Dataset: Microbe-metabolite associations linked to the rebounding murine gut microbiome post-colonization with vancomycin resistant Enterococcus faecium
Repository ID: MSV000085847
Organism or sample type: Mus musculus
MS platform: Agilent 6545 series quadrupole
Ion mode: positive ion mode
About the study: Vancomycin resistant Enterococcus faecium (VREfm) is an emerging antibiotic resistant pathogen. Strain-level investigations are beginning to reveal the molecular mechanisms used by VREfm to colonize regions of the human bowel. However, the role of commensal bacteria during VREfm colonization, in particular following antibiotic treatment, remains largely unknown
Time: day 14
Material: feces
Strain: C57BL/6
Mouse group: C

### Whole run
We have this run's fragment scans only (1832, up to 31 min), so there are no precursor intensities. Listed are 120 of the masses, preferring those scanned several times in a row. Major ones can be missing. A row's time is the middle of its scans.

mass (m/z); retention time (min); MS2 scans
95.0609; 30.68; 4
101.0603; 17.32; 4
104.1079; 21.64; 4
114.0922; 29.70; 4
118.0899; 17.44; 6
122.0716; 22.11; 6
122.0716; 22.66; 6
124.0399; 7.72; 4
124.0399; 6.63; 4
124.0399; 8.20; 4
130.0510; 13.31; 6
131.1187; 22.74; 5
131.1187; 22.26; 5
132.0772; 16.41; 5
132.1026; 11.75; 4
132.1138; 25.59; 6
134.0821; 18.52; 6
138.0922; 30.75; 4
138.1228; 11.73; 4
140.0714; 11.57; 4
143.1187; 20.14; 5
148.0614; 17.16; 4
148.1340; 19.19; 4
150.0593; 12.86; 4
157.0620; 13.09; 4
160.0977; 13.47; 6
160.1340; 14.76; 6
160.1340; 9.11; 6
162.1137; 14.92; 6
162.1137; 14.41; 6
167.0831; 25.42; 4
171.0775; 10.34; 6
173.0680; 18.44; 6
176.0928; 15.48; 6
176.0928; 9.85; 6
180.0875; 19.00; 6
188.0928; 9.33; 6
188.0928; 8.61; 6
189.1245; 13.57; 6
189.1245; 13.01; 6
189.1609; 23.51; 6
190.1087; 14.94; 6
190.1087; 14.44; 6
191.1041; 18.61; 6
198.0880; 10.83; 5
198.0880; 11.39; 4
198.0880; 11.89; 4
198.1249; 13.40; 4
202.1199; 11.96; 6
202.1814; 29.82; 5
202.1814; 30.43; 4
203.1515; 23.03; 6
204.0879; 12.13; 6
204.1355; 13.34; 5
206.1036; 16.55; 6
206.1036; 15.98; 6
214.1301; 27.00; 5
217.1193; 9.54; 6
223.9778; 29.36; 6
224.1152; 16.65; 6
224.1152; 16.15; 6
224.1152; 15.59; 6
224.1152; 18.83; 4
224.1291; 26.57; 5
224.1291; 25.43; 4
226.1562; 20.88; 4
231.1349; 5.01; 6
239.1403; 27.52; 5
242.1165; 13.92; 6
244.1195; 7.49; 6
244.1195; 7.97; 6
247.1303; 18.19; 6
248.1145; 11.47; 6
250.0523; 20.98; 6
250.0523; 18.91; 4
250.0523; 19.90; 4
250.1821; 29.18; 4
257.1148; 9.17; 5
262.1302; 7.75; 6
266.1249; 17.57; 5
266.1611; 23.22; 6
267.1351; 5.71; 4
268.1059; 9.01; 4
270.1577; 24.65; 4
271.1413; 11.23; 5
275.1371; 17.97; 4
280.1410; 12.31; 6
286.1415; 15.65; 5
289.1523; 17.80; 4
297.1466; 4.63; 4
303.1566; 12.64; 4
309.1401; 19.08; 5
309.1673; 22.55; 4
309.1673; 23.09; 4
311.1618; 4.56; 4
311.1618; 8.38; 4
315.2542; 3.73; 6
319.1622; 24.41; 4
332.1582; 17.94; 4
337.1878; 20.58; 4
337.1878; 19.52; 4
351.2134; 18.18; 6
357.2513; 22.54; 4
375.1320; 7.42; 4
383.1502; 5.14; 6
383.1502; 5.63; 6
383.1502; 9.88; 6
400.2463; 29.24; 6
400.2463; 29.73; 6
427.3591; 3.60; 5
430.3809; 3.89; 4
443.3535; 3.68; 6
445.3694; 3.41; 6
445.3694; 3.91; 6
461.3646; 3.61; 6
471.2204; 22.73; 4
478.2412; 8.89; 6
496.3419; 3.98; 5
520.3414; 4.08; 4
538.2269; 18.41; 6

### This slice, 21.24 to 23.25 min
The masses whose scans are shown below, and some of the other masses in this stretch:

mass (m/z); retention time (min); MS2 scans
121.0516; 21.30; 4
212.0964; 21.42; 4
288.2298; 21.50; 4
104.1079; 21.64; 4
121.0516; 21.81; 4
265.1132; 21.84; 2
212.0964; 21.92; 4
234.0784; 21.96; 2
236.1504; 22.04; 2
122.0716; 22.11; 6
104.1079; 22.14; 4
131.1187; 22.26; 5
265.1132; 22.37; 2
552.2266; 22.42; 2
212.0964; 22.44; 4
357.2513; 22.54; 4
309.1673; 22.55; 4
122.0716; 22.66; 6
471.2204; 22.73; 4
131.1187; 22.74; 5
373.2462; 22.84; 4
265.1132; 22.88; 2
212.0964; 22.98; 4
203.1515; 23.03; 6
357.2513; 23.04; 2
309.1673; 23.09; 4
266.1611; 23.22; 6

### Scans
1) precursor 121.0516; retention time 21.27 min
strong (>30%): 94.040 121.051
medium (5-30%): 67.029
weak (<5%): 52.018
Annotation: Likely Purine, c1ncc2nc[nH]c2n1 (C5H4N4, [M+H]+). Estimated probability 0.86.
Candidates for C5H4N4 [M+H]+, with the chance of each:
  Purine, c1ncc2nc[nH]c2n1 (0.86)
  not listed (0.14)
Peak assignments:
  52.018: C3H2N+ loss of C2H3N3
  67.029: C3H3N2+ loss of C2H2N2
  94.040: C4H4N3+ loss of HCN
  121.051: C5H5N4+ precursor

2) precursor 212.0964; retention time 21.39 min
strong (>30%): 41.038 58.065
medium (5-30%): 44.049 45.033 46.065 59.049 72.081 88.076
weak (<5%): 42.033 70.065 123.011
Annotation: Likely C[N+](C)(CCO)CCCS(=O)(=O)[O-] (C7H18NO4S, [M]+). Estimated probability 0.81.
Candidates for C7H17NO4S [M]+, with the chance of each:
  C[N+](C)(CCO)CCCS(=O)(=O)[O-] (0.81)
  not listed (0.19)
Peak assignments:
  41.038: C3H5+
  44.049: C2H6N+ loss of C5H12O4S
  45.033: C2H5O+ loss of C5H13NO3S
  46.065: C2H8N+ loss of C5H10O4S
  58.065: C3H8N+ dimethyliminium
  59.049: C3H7O+ loss of C4H11NO3S
  70.065: C4H8N+
  72.081: C4H10N+ loss of C3H8O4S
  88.076: C4H10NO+ loss of C3H8O3S
  123.011: C3H7O3S+ loss of C4H11NO

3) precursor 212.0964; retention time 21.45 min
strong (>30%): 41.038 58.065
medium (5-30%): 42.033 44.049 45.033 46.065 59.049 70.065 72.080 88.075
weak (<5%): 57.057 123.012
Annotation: Likely C[N+](C)(CCO)CCCS(=O)(=O)[O-] (C7H18NO4S, [M]+). Estimated probability 0.81.
Candidates for C7H17NO4S [M]+, with the chance of each:
  C[N+](C)(CCO)CCCS(=O)(=O)[O-] (0.81)
  not listed (0.19)
Peak assignments:
  41.038: C3H5+
  42.033: C2H4N+
  44.049: C2H6N+ loss of C5H12O4S
  45.033: C2H5O+ loss of C5H13NO3S
  46.065: C2H8N+ loss of C5H10O4S
  58.065: C3H8N+ dimethyliminium
  59.049: C3H7O+ loss of C4H11NO3S
  70.065: C4H8N+
  72.080: C4H10N+ loss of C3H8O4S
  88.075: C4H10NO+ loss of C3H8O3S

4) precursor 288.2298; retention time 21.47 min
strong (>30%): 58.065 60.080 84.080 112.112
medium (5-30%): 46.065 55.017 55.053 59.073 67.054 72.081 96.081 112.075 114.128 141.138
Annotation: Ion formula probably C14H30N3O3+. Estimated probability 0.54.
Peak assignments:
  46.065: C2H8N+
  55.017: C3H3O+
  55.053: C4H7+
  58.065: C3H8N+
  60.080: C3H10N+
  67.054: C5H7+
  72.081: C4H10N+
  84.080: C5H10N+
  96.081: C6H10N+ loss of C8H20N2O3
  112.075: C6H10NO+ loss of C8H20N2O2
  112.112: C7H14N+ loss of C7H16N2O3
  114.128: C7H16N+ loss of C7H14N2O3
  141.138: C8H17N2+ loss of C6H13NO3

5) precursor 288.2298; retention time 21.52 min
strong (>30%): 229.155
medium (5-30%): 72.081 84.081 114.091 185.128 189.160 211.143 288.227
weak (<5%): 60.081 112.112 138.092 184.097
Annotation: The ion is C14H30N3O3+. This scan alone may not settle the call. Estimated probability 0.94.
Peak assignments:
  60.081: C3H10N+
  72.081: C4H10N+
  84.081: C5H10N+
  112.112: C7H14N+ loss of C7H16N2O3
  114.091: C6H12NO+ loss of C8H18N2O2
  138.092: C8H12NO+
  185.128: C9H17N2O2+ loss of C5H13NO
  189.160: C9H21N2O2+ loss of C5H9NO
  211.143: C11H19N2O2+
  229.155: C11H21N2O3+ loss of C3H9N
  288.227: C14H30N3O3+ precursor

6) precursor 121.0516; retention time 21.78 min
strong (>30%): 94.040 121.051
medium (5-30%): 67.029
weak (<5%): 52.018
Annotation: Likely Purine, c1ncc2nc[nH]c2n1 (C5H4N4, [M+H]+). Estimated probability 0.86.
Candidates for C5H4N4 [M+H]+, with the chance of each:
  Purine, c1ncc2nc[nH]c2n1 (0.86)
  not listed (0.14)
Peak assignments:
  52.018: C3H2N+ loss of C2H3N3
  67.029: C3H3N2+ loss of C2H2N2
  94.040: C4H4N3+ loss of HCN
  121.051: C5H5N4+ precursor

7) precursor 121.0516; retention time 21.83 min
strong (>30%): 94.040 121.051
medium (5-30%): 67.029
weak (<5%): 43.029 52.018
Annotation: Likely Purine, c1ncc2nc[nH]c2n1 (C5H4N4, [M+H]+). Estimated probability 0.86.
Candidates for C5H4N4 [M+H]+, with the chance of each:
  Purine, c1ncc2nc[nH]c2n1 (0.86)
  not listed (0.14)
Peak assignments:
  52.018: C3H2N+ loss of C2H3N3
  67.029: C3H3N2+ loss of C2H2N2
  94.040: C4H4N3+ loss of HCN
  121.051: C5H5N4+ precursor

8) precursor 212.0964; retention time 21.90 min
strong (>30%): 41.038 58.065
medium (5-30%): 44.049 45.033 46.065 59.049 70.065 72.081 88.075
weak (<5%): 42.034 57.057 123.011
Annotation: Likely C[N+](C)(CCO)CCCS(=O)(=O)[O-] (C7H18NO4S, [M]+). Estimated probability 0.81.
Candidates for C7H17NO4S [M]+, with the chance of each:
  C[N+](C)(CCO)CCCS(=O)(=O)[O-] (0.81)
  not listed (0.19)
Peak assignments:
  41.038: C3H5+
  42.034: C2H4N+
  44.049: C2H6N+ loss of C5H12O4S
  45.033: C2H5O+ loss of C5H13NO3S
  46.065: C2H8N+ loss of C5H10O4S
  58.065: C3H8N+ dimethyliminium
  59.049: C3H7O+ loss of C4H11NO3S
  70.065: C4H8N+
  72.081: C4H10N+ loss of C3H8O4S
  88.075: C4H10NO+ loss of C3H8O3S

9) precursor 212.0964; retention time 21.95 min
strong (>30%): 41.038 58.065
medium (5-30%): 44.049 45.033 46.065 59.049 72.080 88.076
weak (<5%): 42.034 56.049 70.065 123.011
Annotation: Likely C[N+](C)(CCO)CCCS(=O)(=O)[O-] (C7H18NO4S, [M]+). Estimated probability 0.81. Likely class: Organic sulfonic acids and derivatives.
Candidates for C7H17NO4S [M]+, with the chance of each:
  C[N+](C)(CCO)CCCS(=O)(=O)[O-] (0.81)
  not listed (0.19)
Peak assignments:
  41.038: C3H5+
  42.034: C2H4N+
  44.049: C2H6N+ loss of C5H12O4S
  45.033: C2H5O+ loss of C5H13NO3S
  46.065: C2H8N+ loss of C5H10O4S
  58.065: C3H8N+ dimethyliminium
  59.049: C3H7O+ loss of C4H11NO3S
  70.065: C4H8N+
  72.080: C4H10N+ loss of C3H8O4S
  88.076: C4H10NO+ loss of C3H8O3S
  123.011: C3H7O3S+ loss of C4H11NO

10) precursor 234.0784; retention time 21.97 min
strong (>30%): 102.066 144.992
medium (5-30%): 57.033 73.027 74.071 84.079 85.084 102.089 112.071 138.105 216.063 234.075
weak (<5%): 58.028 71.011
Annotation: Ion C7H17NNaO4S+, likely [M+Na]+ of C7H17NO4S; structure open. This scan alone may not settle the call. Estimated probability 0.89.
Candidates for C7H17NO4S [M+Na]+, with the chance of each:
  C[N+](C)(CCO)CCCS(=O)(=O)[O-] (0.37)
  not listed (0.63)
Peak assignments:
  57.033: C3H5O+
  58.028: C2H4NO+
  71.011: CH4NaO2+ loss of C6H13NO2S
  73.027: C3H5O2+
  144.992: C3H6NaO3S+ loss of C4H11NO
  234.075: C7H17NNaO4S+ precursor

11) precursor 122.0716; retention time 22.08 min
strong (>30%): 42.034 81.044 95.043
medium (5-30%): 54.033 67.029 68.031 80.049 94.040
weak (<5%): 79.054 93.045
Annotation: Ion formula probably C6H8N3+. Estimated probability 0.82.
Peak assignments:
  42.034: C2H4N+ loss of C4H4N2
  54.033: C3H4N+ loss of C3H4N2
  67.029: C3H3N2+ loss of C3H5N
  80.049: C5H6N+ loss of CH2N2
  81.044: C4H5N2+ loss of C2H3N
  94.040: C4H4N3+ loss of C2H4

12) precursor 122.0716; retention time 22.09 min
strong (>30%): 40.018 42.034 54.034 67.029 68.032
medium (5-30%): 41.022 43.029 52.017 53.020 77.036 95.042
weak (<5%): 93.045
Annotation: Ion C6H8N3+, likely [M+H]+ of C6H7N3; structure open. Estimated probability 0.74.
Peak assignments:
  40.018: C2H2N+ loss of C4H6N2
  42.034: C2H4N+ loss of C4H4N2
  52.017: C3H2N+ loss of C3H6N2
  54.034: C3H4N+ loss of C3H4N2
  67.029: C3H3N2+ loss of C3H5N

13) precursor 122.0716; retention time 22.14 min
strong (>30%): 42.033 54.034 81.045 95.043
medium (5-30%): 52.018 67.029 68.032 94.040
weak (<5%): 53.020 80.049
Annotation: Ion formula probably C6H8N3+. Estimated probability 0.82.
Peak assignments:
  42.033: C2H4N+ loss of C4H4N2
  52.018: C3H2N+ loss of C3H6N2
  54.034: C3H4N+ loss of C3H4N2
  67.029: C3H3N2+ loss of C3H5N
  80.049: C5H6N+ loss of CH2N2
  81.045: C4H5N2+ loss of C2H3N
  94.040: C4H4N3+ loss of C2H4

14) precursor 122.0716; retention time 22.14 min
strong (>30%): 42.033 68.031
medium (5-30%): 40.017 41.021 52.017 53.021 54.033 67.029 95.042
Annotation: Ion formula probably C6H8N3+. This scan alone may not settle the call. Estimated probability 0.80.
Peak assignments:
  40.017: C2H2N+ loss of C4H6N2
  42.033: C2H4N+ loss of C4H4N2
  52.017: C3H2N+ loss of C3H6N2
  54.033: C3H4N+ loss of C3H4N2
  67.029: C3H3N2+ loss of C3H5N

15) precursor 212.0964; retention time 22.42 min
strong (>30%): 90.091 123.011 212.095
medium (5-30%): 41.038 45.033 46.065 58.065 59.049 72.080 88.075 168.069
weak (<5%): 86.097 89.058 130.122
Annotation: The ion is C7H18NO4S+. Estimated probability 1.00. Likely class: Organic sulfonic acids and derivatives.
Peak assignments:
  41.038: C3H5+
  45.033: C2H5O+ loss of C5H13NO3S
  46.065: C2H8N+ loss of C5H10O4S
  58.065: C3H8N+ loss of C4H10O4S
  59.049: C3H7O+ loss of C4H11NO3S
  72.080: C4H10N+ loss of C3H8O4S
  88.075: C4H10NO+ loss of C3H8O3S
  90.091: C4H12NO+ loss of C3H6O3S
  123.011: C3H7O3S+ loss of C4H11NO
  168.069: C5H14NO3S+ loss of C2H4O
  212.095: C7H18NO4S+ precursor

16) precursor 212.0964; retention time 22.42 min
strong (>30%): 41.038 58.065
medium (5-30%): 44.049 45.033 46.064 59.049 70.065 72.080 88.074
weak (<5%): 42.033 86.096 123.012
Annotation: Likely C[N+](C)(CCO)CCCS(=O)(=O)[O-] (C7H18NO4S, [M]+). Estimated probability 0.81. Likely class: Organic sulfonic acids and derivatives.
Candidates for C7H17NO4S [M]+, with the chance of each:
  C[N+](C)(CCO)CCCS(=O)(=O)[O-] (0.81)
  not listed (0.19)
Peak assignments:
  41.038: C3H5+
  42.033: C2H4N+
  44.049: C2H6N+ loss of C5H12O4S
  45.033: C2H5O+ loss of C5H13NO3S
  46.064: C2H8N+ loss of C5H10O4S
  58.065: C3H8N+ dimethyliminium
  59.049: C3H7O+ loss of C4H11NO3S
  70.065: C4H8N+
  72.080: C4H10N+ loss of C3H8O4S

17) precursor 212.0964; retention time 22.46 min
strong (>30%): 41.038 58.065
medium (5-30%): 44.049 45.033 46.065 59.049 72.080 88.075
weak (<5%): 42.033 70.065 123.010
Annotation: Likely C[N+](C)(CCO)CCCS(=O)(=O)[O-] (C7H18NO4S, [M]+). Estimated probability 0.81. Likely class: Organic sulfonic acids and derivatives.
Candidates for C7H17NO4S [M]+, with the chance of each:
  C[N+](C)(CCO)CCCS(=O)(=O)[O-] (0.81)
  not listed (0.19)
Peak assignments:
  41.038: C3H5+
  44.049: C2H6N+ loss of C5H12O4S
  45.033: C2H5O+ loss of C5H13NO3S
  46.065: C2H8N+ loss of C5H10O4S
  58.065: C3H8N+ dimethyliminium
  59.049: C3H7O+ loss of C4H11NO3S
  70.065: C4H8N+
  72.080: C4H10N+ loss of C3H8O4S
  88.075: C4H10NO+ loss of C3H8O3S
  123.010: C3H7O3S+ loss of C4H11NO

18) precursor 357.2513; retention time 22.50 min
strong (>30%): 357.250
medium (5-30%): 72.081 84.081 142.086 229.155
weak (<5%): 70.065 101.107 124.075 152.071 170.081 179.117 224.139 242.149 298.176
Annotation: Ion formula probably C17H33N4O4+. This spectrum alone may not be enough to confirm it. Estimated probability 0.59.
Peak assignments:
  70.065: C4H8N+
  72.081: C4H10N+
  84.081: C5H10N+
  101.107: C5H13N2+
  124.075: C7H10NO+
  142.086: C7H12NO2+
  152.071: C8H10NO2+
  170.081: C8H12NO3+ loss of C9H21N3O
  224.139: C11H18N3O2+ loss of C6H15NO2
  229.155: C11H21N2O3+ loss of C6H12N2O
  242.149: C11H20N3O3+ loss of C6H13NO
  298.176: C14H24N3O4+ loss of C3H9N
  357.250: C17H33N4O4+ precursor

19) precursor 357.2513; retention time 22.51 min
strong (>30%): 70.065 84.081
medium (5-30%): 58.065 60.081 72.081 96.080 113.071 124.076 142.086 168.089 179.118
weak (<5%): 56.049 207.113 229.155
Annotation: Ion formula probably C17H33N4O4+. This spectrum alone may not be enough to confirm it. Estimated probability 0.62.
Peak assignments:
  58.065: C3H8N+
  60.081: C3H10N+
  70.065: C4H8N+
  72.081: C4H10N+
  84.081: C5H10N+
  96.080: C6H10N+
  113.071: C5H9N2O+
  124.076: C7H10NO+
  142.086: C7H12NO2+
  179.118: C10H15N2O+ loss of C7H18N2O3
  229.155: C11H21N2O3+ loss of C6H12N2O

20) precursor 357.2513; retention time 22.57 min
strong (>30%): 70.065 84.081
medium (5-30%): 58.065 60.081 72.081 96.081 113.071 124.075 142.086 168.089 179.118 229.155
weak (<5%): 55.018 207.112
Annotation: Ion formula probably C17H33N4O4+. This spectrum alone may not be enough to confirm it. Estimated probability 0.62.
Peak assignments:
  58.065: C3H8N+
  60.081: C3H10N+
  70.065: C4H8N+
  72.081: C4H10N+
  84.081: C5H10N+
  96.081: C6H10N+
  113.071: C5H9N2O+
  124.075: C7H10NO+
  142.086: C7H12NO2+
  179.118: C10H15N2O+ loss of C7H18N2O3
  229.155: C11H21N2O3+ loss of C6H12N2O

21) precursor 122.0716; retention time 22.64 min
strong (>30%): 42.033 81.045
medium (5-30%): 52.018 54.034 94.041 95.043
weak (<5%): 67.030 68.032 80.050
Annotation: Ion formula probably C6H8N3+. Estimated probability 0.82.
Peak assignments:
  42.033: C2H4N+ loss of C4H4N2
  52.018: C3H2N+ loss of C3H6N2
  54.034: C3H4N+ loss of C3H4N2
  80.050: C5H6N+ loss of CH2N2
  81.045: C4H5N2+ loss of C2H3N
  94.041: C4H4N3+ loss of C2H4

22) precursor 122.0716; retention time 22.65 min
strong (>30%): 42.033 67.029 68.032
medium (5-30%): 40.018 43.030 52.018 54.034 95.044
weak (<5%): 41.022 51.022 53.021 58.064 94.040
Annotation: Ion C6H8N3+, likely [M+H]+ of C6H7N3; structure open. Estimated probability 0.74.
Peak assignments:
  40.018: C2H2N+ loss of C4H6N2
  42.033: C2H4N+ loss of C4H4N2
  52.018: C3H2N+ loss of C3H6N2
  54.034: C3H4N+ loss of C3H4N2
  67.029: C3H3N2+ loss of C3H5N

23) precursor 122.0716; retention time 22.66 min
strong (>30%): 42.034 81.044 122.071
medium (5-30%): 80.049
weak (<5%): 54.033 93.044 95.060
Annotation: Ion formula probably C6H8N3+. Estimated probability 0.89.
Peak assignments:
  42.034: C2H4N+ loss of C4H4N2
  54.033: C3H4N+ loss of C3H4N2
  80.049: C5H6N+ loss of CH2N2
  81.044: C4H5N2+ loss of C2H3N
  122.071: C6H8N3+ precursor

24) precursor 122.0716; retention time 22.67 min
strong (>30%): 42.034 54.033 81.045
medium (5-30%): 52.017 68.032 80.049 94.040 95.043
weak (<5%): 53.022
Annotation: Ion formula probably C6H8N3+. Estimated probability 0.82.
Peak assignments:
  42.034: C2H4N+ loss of C4H4N2
  52.017: C3H2N+ loss of C3H6N2
  54.033: C3H4N+ loss of C3H4N2
  80.049: C5H6N+ loss of CH2N2
  81.045: C4H5N2+ loss of C2H3N
  94.040: C4H4N3+ loss of C2H4

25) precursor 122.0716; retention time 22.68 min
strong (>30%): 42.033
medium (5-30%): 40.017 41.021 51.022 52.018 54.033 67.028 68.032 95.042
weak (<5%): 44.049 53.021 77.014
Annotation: Ion C6H8N3+, likely [M+H]+ of C6H7N3; structure open. Estimated probability 0.74.
Peak assignments:
  40.017: C2H2N+ loss of C4H6N2
  42.033: C2H4N+ loss of C4H4N2
  51.022: C4H3+ loss of C2H5N3
  52.018: C3H2N+ loss of C3H6N2
  54.033: C3H4N+ loss of C3H4N2
  67.028: C3H3N2+ loss of C3H5N

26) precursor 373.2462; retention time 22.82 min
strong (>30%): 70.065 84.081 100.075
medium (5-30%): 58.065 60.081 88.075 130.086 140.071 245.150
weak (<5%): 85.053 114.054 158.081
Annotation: Ion formula probably C17H33N4O5+. Estimated probability 0.60.
Peak assignments:
  58.065: C3H8N+
  60.081: C3H10N+
  70.065: C4H8N+
  84.081: C5H10N+
  88.075: C4H10NO+
  100.075: C5H10NO+
  114.054: C5H8NO2+
  130.086: C6H12NO2+
  140.071: C7H10NO2+
  158.081: C7H12NO3+

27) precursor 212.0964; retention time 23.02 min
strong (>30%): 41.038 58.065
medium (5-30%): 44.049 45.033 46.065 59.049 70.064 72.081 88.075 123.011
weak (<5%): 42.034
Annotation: Likely C[N+](C)(CCO)CCCS(=O)(=O)[O-] (C7H18NO4S, [M]+). Estimated probability 0.81. Likely class: Organic sulfonic acids and derivatives.
Candidates for C7H17NO4S [M]+, with the chance of each:
  C[N+](C)(CCO)CCCS(=O)(=O)[O-] (0.81)
  not listed (0.19)
Peak assignments:
  41.038: C3H5+
  42.034: C2H4N+
  44.049: C2H6N+ loss of C5H12O4S
  45.033: C2H5O+ loss of C5H13NO3S
  46.065: C2H8N+ loss of C5H10O4S
  58.065: C3H8N+ dimethyliminium
  59.049: C3H7O+ loss of C4H11NO3S
  70.064: C4H8N+
  72.081: C4H10N+ loss of C3H8O4S
  88.075: C4H10NO+ loss of C3H8O3S
  123.011: C3H7O3S+ loss of C4H11NO

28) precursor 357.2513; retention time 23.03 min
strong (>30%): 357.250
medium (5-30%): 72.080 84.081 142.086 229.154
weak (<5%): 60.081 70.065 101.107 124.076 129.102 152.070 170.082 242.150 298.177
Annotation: Ion formula probably C17H33N4O4+. This spectrum alone may not be enough to confirm it. Estimated probability 0.56.
Peak assignments:
  60.081: C3H10N+
  70.065: C4H8N+
  72.080: C4H10N+
  84.081: C5H10N+
  101.107: C5H13N2+
  124.076: C7H10NO+
  129.102: C6H13N2O+
  142.086: C7H12NO2+
  152.070: C8H10NO2+
  170.082: C8H12NO3+ loss of C9H21N3O
  229.154: C11H21N2O3+ loss of C6H12N2O
  242.150: C11H20N3O3+ loss of C6H13NO
  298.177: C14H24N3O4+ loss of C3H9N
  357.250: C17H33N4O4+ precursor

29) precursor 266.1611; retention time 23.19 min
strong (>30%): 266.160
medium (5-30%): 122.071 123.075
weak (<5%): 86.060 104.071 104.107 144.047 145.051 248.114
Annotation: The ion is C11H24NO6+. This scan alone may not settle the call.

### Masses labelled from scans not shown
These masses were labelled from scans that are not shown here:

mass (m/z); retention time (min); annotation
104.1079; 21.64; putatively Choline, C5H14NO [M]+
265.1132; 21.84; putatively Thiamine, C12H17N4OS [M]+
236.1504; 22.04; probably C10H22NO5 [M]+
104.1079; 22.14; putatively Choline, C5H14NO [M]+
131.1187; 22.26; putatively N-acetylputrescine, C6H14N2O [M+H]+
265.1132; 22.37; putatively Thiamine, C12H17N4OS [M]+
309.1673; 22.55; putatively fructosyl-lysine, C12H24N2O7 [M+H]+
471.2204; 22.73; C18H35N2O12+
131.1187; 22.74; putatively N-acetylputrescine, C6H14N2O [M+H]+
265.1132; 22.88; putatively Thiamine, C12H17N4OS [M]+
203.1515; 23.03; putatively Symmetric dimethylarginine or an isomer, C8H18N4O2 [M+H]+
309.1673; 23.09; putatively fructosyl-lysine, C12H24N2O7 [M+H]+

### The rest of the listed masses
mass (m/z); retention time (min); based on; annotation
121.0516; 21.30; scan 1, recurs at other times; likely Purine, C5H4N4 [M+H]+ (perhaps background, or a peak's tail)
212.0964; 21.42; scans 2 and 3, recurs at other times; likely C[N+](C)(CCO)CCCS(=O)(=O)[O-], C7H18NO4S [M]+, usually a lab contaminant (perhaps background, or a peak's tail)
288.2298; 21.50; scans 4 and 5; tentatively C14H30N3O3+
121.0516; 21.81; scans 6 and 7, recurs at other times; likely Purine, C5H4N4 [M+H]+ (perhaps background, or a peak's tail)
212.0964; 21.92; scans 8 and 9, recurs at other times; likely C[N+](C)(CCO)CCCS(=O)(=O)[O-], C7H18NO4S [M]+, usually a lab contaminant (perhaps background, or a peak's tail)
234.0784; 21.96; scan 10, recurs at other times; probably C7H17NO4S [M+Na]+ (perhaps background, or a peak's tail)
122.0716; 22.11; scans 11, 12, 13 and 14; probably C6H7N3 [M+H]+
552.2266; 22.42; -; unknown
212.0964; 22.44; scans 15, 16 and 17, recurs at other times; likely C[N+](C)(CCO)CCCS(=O)(=O)[O-], C7H18NO4S [M]+, usually a lab contaminant (perhaps background, or a peak's tail)
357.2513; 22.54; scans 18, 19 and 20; tentatively C17H33N4O4+
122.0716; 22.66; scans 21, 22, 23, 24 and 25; probably C6H7N3 [M+H]+
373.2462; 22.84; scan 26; tentatively C17H33N4O5+
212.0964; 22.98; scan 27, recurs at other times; likely C[N+](C)(CCO)CCCS(=O)(=O)[O-], C7H18NO4S [M]+, usually a lab contaminant (perhaps background, or a peak's tail)
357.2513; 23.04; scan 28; tentatively C17H33N4O4+
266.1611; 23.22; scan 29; probably C11H24NO6+